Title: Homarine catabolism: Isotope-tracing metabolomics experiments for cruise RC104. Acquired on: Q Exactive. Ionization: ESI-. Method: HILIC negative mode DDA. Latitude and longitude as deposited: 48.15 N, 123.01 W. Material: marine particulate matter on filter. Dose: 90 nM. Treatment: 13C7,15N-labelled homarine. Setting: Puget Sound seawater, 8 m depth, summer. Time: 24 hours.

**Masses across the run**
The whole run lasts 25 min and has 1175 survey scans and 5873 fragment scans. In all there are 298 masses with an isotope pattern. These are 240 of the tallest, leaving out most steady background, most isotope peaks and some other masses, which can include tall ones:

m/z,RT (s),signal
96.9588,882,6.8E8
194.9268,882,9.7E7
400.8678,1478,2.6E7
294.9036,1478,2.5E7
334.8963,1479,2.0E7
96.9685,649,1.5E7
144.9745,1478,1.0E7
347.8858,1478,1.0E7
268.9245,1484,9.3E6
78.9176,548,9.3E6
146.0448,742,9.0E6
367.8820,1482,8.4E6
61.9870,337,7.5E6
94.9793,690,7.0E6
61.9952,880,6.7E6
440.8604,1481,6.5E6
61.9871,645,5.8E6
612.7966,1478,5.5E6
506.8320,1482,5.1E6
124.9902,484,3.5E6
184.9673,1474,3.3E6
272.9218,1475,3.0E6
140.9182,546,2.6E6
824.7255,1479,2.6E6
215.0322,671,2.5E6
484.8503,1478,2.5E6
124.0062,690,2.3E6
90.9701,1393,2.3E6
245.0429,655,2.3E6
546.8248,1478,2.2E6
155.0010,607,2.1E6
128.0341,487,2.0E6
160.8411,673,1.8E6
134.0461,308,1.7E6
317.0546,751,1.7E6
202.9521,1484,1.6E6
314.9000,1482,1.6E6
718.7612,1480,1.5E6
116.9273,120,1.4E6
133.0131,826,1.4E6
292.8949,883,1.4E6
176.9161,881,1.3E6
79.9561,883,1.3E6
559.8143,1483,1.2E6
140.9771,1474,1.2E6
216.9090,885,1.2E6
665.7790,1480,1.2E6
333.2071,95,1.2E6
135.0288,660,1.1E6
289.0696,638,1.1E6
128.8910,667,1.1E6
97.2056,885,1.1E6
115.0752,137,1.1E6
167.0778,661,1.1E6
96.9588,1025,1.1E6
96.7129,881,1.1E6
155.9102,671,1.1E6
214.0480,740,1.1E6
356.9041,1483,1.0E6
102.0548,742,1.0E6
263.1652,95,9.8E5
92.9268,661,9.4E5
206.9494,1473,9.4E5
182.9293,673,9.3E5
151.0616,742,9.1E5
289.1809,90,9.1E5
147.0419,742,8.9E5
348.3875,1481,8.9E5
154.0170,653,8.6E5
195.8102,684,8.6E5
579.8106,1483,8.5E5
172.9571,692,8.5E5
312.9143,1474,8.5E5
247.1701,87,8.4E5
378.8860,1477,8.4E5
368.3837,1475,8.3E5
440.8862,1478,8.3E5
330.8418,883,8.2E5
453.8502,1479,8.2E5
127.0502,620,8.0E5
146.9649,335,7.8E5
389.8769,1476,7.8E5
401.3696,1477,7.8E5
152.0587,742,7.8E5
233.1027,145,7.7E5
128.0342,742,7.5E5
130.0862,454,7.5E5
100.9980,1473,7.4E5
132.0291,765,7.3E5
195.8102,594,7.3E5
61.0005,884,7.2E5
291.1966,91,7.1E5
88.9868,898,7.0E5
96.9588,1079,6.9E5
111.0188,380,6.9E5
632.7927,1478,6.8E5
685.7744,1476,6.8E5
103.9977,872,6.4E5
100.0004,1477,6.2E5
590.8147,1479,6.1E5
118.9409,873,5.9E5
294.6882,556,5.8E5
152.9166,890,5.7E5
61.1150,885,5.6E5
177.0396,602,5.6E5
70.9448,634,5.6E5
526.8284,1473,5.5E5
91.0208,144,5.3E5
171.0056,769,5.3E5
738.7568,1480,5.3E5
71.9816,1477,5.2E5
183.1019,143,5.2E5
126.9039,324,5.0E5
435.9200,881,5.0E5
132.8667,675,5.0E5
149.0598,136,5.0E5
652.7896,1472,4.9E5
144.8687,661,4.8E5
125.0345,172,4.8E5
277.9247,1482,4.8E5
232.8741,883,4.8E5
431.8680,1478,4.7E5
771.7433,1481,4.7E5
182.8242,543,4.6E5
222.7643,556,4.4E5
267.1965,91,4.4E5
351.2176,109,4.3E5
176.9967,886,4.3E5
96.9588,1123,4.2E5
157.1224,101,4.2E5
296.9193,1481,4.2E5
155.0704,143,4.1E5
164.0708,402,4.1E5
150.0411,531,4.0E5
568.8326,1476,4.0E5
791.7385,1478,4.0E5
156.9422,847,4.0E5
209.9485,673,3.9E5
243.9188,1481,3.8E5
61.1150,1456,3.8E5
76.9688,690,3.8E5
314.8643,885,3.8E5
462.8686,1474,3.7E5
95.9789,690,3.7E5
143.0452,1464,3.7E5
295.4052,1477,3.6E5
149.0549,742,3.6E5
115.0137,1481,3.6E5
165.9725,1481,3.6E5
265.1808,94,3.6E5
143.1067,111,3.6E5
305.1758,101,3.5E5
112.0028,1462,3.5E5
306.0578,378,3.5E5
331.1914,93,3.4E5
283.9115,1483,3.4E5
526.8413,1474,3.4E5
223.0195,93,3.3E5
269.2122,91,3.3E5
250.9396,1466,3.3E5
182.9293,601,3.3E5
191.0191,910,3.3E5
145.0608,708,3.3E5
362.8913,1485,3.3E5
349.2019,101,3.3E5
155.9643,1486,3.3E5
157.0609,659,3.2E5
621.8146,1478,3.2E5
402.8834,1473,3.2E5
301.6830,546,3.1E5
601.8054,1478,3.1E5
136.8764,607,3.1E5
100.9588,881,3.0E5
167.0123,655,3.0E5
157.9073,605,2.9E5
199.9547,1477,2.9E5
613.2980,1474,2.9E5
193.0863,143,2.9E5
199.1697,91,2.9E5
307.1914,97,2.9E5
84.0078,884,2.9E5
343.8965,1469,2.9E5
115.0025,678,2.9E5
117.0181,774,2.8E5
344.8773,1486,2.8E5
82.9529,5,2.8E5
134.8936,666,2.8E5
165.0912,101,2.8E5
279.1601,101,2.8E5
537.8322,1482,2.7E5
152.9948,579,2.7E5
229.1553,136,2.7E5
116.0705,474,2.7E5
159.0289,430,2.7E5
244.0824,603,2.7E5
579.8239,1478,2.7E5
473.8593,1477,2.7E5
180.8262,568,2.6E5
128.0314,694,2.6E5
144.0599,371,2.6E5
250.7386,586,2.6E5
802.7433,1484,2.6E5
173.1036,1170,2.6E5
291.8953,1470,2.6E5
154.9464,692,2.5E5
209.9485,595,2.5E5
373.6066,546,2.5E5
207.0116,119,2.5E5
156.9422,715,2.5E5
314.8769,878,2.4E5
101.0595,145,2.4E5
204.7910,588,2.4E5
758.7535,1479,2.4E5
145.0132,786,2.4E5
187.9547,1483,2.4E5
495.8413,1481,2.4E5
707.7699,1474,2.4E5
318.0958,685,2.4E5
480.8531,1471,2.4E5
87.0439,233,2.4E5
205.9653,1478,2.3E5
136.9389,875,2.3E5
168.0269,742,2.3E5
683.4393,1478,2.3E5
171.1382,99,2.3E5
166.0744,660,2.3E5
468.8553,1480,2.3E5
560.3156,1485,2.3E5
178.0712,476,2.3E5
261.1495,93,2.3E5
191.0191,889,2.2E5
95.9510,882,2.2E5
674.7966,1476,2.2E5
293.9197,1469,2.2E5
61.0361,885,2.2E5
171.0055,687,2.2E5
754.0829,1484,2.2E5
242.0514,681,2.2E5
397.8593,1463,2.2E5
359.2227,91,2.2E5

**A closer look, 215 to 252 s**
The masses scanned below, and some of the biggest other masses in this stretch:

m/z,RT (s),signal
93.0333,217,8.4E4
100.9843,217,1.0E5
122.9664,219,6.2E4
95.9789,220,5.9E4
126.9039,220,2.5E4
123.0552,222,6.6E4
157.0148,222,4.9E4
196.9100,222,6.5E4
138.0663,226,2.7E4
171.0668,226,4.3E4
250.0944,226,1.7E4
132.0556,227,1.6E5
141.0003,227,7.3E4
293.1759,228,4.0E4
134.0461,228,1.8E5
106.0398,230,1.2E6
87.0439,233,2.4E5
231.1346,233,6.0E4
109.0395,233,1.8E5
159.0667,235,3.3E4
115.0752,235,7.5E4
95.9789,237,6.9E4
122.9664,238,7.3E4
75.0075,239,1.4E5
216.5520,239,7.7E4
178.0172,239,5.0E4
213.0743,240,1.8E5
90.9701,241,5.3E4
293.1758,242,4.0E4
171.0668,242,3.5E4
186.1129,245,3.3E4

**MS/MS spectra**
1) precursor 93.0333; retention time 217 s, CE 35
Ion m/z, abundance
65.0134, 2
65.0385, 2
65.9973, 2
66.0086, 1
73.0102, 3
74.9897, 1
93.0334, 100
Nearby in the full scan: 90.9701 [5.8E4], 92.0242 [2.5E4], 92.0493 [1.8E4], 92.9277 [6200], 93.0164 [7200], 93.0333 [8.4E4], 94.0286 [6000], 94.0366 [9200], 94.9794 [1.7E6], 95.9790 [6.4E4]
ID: Losses from the precursor: CO to 65.0385. Small ions: 65.0385 C5H5-.

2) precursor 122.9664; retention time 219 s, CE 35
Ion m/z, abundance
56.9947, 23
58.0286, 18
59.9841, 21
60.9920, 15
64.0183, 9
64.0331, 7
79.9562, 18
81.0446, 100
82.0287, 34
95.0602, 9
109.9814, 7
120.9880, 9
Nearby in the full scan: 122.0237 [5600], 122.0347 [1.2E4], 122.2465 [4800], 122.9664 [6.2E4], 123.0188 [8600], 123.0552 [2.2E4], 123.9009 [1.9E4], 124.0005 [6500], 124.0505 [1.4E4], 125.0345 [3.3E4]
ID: Unassigned.

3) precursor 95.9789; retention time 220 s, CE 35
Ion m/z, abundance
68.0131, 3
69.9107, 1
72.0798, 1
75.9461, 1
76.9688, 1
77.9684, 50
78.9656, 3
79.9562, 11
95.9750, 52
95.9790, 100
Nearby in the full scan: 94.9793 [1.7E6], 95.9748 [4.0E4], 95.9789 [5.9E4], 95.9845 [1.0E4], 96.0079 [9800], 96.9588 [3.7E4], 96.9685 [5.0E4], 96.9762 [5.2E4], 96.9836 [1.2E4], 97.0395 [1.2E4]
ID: Reads as inorganic or metal-containing ion. Estimated probability 0.80. The spectrum may be mixed.

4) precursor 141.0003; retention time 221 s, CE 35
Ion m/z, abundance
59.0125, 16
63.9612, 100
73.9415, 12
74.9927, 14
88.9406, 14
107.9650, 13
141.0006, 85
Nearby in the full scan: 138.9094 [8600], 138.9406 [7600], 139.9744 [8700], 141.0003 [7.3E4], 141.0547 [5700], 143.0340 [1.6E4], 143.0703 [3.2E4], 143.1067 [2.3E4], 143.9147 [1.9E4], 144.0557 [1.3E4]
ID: Reads as inorganic or metal-containing ion. This scan alone may not settle the call. Estimated probability 0.78.

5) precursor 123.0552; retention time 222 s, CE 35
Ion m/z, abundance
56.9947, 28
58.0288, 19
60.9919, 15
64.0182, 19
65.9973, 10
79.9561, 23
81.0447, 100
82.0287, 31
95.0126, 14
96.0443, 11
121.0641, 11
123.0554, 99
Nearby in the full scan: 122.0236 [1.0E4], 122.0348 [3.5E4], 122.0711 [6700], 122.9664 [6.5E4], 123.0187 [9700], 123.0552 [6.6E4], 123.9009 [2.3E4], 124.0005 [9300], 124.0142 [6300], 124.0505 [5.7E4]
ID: Losses from the precursor: C2H2O to 81.0447. Small ions: 96.0443 C5H6NO-, 82.0287 C4H4NO-, 81.0447 C4H5N2-, 64.0182 C4H2N-. The spectrum may be mixed.

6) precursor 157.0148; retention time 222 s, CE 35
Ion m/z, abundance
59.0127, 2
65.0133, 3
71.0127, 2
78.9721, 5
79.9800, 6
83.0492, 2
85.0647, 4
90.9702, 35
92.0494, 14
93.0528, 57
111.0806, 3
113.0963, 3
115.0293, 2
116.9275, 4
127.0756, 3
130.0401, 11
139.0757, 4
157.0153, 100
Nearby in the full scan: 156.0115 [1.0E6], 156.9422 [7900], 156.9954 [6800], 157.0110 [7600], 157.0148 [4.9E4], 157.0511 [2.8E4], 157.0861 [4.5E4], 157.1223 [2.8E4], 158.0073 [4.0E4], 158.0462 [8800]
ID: Small ions: 92.0494 C6H6N-. The spectrum may be mixed.

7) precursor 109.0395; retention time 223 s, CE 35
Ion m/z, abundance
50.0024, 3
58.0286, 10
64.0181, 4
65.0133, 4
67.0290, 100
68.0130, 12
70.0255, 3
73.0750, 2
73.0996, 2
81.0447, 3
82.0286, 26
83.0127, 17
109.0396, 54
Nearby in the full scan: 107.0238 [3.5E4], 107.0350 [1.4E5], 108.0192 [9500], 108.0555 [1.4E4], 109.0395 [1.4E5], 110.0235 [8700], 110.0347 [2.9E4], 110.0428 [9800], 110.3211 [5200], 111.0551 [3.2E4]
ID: Losses from the precursor: HCN to 82.0286, C2H2O to 67.0290. Small ions: 82.0286 C4H4NO-, 68.0130 C3H2NO-, 67.0290 C3H3N2-.

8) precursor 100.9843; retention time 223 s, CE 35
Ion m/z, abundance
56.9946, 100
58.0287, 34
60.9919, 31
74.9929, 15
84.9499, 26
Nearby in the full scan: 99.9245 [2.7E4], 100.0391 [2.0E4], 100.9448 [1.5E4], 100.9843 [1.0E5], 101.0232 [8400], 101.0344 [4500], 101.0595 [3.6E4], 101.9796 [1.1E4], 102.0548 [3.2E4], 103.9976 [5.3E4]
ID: Losses from the precursor: CO2 to 56.9946.

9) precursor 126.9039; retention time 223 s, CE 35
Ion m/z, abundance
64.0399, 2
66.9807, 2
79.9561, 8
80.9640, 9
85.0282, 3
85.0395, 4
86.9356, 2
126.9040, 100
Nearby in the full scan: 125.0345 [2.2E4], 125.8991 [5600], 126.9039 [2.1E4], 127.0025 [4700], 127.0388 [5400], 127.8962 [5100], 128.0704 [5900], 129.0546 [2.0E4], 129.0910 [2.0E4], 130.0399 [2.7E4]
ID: Unassigned.

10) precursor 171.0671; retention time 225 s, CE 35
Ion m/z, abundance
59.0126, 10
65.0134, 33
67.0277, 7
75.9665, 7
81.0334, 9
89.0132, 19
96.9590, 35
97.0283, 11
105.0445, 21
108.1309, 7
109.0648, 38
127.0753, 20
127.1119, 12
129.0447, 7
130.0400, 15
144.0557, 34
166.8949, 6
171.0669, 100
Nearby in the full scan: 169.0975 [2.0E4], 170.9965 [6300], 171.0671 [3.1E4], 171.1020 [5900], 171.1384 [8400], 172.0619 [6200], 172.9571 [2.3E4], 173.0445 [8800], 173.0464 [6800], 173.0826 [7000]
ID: Tentative composition C9H7N4-. The call may need more than this one scan.

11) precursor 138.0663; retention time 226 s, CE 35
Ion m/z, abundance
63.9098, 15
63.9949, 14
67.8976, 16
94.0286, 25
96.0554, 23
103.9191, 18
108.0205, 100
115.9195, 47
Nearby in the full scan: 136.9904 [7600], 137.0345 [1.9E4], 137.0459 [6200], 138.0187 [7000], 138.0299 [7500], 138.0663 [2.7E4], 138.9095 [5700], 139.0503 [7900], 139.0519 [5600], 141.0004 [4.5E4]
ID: Losses from the precursor: C2H2O to 96.0554. Small ions: 96.0554 C4H6N3-, 94.0286 C5H4NO-.

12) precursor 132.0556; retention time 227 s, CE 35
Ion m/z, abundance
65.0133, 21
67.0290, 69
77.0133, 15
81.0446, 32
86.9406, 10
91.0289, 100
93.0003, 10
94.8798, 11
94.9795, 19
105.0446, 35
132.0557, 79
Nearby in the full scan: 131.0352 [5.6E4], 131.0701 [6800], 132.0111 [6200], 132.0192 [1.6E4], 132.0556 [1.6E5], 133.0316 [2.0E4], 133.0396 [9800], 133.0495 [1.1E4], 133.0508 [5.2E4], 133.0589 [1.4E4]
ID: Losses from the precursor: HCN to 105.0446. Small ions: 105.0446 C6H5N2-, 91.0289 C5H3N2-.

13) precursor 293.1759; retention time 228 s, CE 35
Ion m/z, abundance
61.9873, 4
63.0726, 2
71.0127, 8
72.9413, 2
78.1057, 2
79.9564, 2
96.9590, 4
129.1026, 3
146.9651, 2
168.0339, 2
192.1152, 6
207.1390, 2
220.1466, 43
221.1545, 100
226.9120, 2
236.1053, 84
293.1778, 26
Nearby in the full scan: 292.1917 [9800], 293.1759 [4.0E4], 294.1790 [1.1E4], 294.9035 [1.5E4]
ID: Ion formula C17H25O4-; adduct and structure open. This scan alone may not settle the call.

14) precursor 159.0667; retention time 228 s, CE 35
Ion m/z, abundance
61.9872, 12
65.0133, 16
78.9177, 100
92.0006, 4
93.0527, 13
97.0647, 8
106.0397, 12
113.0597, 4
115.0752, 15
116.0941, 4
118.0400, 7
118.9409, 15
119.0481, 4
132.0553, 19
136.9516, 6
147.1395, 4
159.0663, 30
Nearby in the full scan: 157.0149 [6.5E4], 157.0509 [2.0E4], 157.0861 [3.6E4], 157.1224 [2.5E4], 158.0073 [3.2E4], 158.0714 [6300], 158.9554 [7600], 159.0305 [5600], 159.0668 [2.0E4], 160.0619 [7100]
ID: Losses from the precursor: HCN to 132.0553, CO2 to 115.0752. Small ions: 132.0553 C7H6N3-, 118.0400 C6H4N3-, 115.0752 C6H11O2-, 106.0397 C5H4N3-, 97.0647 C6H9O-.

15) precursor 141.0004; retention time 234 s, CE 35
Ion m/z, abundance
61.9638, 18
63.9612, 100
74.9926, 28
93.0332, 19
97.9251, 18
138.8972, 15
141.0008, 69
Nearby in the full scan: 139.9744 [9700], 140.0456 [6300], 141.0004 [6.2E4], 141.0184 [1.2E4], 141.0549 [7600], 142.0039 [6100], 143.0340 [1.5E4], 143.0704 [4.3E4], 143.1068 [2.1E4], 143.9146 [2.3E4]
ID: Reads as inorganic or metal-containing ion. This scan alone may not settle the call. Estimated probability 0.78.

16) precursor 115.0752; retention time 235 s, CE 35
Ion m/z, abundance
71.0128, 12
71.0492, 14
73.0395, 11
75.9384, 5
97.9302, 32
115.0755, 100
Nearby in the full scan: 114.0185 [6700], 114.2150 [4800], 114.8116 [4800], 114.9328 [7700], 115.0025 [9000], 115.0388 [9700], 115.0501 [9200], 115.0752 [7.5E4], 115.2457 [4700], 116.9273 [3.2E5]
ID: Small ions: 73.0395 C2H5N2O-, 71.0128 C3H3O2-.

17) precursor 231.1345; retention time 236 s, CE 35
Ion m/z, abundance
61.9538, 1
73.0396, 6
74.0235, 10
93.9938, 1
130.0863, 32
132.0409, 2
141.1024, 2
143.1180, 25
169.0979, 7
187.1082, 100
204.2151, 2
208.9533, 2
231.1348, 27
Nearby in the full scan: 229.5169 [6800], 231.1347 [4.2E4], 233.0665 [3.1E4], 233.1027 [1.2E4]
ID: Likely formula C10H20N2O4 ([M-H]-, ion C10H19N2O4-).

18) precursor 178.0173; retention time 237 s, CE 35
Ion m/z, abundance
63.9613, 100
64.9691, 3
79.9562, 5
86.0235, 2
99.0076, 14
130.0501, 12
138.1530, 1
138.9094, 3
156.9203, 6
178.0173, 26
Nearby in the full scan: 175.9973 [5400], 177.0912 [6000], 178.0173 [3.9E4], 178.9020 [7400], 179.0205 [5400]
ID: Reads as inorganic or metal-containing ion. Estimated probability 0.80.

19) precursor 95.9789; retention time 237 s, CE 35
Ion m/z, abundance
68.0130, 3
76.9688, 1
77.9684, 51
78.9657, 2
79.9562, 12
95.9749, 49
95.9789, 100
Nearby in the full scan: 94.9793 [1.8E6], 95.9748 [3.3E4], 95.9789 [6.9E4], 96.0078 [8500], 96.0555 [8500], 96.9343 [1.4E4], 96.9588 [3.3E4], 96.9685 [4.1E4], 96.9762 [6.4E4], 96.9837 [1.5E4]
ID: Reads as inorganic or metal-containing ion. Estimated probability 0.80.

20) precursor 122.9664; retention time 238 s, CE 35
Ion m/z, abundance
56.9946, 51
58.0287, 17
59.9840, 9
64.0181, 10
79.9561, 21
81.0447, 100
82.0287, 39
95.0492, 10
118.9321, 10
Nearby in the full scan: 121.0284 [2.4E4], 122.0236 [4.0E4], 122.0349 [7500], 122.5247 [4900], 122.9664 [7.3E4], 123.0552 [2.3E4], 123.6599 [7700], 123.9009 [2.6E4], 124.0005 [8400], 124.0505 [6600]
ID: No annotation.

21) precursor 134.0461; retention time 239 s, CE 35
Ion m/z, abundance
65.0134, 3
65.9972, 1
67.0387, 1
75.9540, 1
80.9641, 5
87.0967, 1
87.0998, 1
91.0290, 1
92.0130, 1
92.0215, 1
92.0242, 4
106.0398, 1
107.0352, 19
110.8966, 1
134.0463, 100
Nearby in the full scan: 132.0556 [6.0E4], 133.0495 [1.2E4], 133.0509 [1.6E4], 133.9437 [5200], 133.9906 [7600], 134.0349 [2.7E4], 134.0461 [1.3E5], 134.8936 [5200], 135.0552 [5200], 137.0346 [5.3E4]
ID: Losses from the precursor: HCN to 107.0352. Small ions: 107.0352 C4H3N4-, 92.0242 C4H2N3-.

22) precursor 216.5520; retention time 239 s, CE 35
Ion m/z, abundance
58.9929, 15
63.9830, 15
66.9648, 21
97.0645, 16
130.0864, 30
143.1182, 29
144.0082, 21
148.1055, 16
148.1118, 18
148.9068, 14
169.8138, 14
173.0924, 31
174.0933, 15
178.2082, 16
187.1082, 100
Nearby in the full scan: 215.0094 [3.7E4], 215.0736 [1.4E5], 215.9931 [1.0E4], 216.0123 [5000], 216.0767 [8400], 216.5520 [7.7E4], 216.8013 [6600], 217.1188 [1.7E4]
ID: No confident match or formula.

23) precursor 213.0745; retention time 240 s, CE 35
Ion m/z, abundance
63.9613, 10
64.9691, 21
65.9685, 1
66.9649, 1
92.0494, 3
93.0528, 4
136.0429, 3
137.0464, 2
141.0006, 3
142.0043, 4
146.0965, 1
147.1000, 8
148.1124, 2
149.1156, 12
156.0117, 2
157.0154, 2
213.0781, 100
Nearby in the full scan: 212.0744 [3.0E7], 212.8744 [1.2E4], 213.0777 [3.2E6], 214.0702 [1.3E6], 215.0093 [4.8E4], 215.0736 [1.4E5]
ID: Small ions: 92.0494 C6H6N-. The spectrum may be mixed.

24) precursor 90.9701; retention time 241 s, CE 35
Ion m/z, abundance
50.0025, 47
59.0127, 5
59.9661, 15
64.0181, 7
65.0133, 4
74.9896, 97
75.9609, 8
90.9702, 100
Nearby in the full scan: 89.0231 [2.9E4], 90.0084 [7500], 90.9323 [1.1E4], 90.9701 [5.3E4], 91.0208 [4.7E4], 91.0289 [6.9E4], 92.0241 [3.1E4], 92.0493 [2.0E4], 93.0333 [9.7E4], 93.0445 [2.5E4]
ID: Not annotated. The spectrum may be mixed.

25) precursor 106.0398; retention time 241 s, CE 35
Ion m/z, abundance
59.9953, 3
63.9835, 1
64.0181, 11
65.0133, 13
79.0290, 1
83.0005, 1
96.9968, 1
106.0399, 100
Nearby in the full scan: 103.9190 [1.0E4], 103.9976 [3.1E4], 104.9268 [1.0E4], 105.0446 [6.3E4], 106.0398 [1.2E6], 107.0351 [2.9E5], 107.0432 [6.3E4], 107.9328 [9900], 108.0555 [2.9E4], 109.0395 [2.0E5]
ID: Small ions: 79.0290 C4H3N2-, 64.0181 C4H2N-.

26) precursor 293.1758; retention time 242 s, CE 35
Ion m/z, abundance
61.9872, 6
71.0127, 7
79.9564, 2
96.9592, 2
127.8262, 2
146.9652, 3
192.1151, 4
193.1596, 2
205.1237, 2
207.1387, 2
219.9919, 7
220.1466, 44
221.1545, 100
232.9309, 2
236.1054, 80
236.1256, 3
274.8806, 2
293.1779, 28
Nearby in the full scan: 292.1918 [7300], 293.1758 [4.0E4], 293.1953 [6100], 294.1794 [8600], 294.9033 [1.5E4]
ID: Ion formula C17H25O4-; adduct and structure open. This scan alone may not settle the call.

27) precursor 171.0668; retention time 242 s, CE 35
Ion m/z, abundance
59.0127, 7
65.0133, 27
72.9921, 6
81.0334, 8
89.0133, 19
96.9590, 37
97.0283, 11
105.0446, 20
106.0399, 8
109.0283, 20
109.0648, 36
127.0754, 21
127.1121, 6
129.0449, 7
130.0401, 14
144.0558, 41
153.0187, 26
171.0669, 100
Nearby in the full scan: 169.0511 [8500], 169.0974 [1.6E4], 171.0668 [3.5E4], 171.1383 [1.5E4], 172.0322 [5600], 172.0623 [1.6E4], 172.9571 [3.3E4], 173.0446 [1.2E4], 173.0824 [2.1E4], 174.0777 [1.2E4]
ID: Losses from the precursor: HCN to 144.0558, CO2 to 127.0754. Small ions: 130.0401 C7H4N3-, 127.0754 C7H11O2-, 109.0648 C7H9O-, 109.0283 C6H5O2-, 97.0283 C5H5O2-.

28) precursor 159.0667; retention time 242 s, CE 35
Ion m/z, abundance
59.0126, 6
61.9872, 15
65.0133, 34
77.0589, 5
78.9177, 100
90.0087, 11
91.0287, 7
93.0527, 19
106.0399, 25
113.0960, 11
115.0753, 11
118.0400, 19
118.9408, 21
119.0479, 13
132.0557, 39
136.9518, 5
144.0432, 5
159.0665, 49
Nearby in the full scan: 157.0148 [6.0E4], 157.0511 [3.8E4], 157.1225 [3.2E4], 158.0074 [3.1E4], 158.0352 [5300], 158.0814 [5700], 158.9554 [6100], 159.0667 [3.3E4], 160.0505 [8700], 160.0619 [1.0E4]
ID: Tentative composition C8H7N4-. This scan alone may not settle the call.

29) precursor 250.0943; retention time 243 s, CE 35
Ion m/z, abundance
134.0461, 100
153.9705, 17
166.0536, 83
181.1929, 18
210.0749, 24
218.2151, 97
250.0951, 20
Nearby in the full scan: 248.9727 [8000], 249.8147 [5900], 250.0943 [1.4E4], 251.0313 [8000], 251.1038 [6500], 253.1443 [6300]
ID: Tentative composition C10H12N5O3-.

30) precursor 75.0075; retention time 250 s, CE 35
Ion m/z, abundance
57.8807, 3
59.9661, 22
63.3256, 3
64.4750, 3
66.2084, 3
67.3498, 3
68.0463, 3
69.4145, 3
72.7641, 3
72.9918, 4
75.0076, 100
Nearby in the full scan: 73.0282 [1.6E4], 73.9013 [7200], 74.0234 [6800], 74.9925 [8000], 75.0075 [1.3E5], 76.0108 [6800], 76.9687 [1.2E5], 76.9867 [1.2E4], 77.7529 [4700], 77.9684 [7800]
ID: Reads as inorganic or metal-containing ion. This scan alone may not settle the call. Estimated probability 0.78.

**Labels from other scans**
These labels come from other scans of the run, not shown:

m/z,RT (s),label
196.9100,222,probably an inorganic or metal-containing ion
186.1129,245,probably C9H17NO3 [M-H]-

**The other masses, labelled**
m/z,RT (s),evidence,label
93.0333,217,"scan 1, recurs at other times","unlabelled (perhaps background, or a peak's tail)"
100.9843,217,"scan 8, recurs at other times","unlabelled (perhaps background, or a peak's tail)"
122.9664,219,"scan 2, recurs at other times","unlabelled (perhaps background, or a peak's tail)"
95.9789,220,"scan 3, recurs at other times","probably an inorganic or metal-containing ion (perhaps background, or a peak's tail)"
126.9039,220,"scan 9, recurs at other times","unlabelled (perhaps background, or a peak's tail)"
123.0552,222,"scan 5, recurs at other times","unlabelled (perhaps background, or a peak's tail)"
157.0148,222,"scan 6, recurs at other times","unlabelled (perhaps background, or a peak's tail)"
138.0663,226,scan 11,unlabelled
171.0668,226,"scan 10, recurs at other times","tentatively C9H7N4- (perhaps background, or a peak's tail)"
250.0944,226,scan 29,tentatively C10H12N5O3-
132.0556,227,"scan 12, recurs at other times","unlabelled (perhaps background, or a peak's tail)"
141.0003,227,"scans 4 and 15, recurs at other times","probably an inorganic or metal-containing ion (perhaps background, or a peak's tail)"
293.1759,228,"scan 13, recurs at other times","probably C17H25O4- (perhaps background, or a peak's tail)"
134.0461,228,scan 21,unlabelled
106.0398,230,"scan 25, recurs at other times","unlabelled (perhaps background, or a peak's tail)"
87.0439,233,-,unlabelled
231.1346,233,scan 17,probably C10H20N2O4 [M-H]-
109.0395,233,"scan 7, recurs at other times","unlabelled (perhaps background, or a peak's tail)"
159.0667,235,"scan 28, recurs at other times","tentatively C8H7N4- (perhaps background, or a peak's tail)"
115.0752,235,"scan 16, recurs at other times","unlabelled (perhaps background, or a peak's tail)"
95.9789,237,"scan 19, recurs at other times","probably an inorganic or metal-containing ion (perhaps background, or a peak's tail)"
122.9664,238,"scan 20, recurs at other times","unlabelled (perhaps background, or a peak's tail)"
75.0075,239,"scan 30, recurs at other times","probably an inorganic or metal-containing ion (perhaps background, or a peak's tail)"
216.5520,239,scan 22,unlabelled
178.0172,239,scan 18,probably an inorganic or metal-containing ion
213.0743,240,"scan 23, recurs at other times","unlabelled (perhaps background, or a peak's tail)"
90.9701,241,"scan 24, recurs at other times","unlabelled (perhaps background, or a peak's tail)"
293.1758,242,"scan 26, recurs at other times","probably C17H25O4- (perhaps background, or a peak's tail)"
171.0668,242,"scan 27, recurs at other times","unlabelled (perhaps background, or a peak's tail)"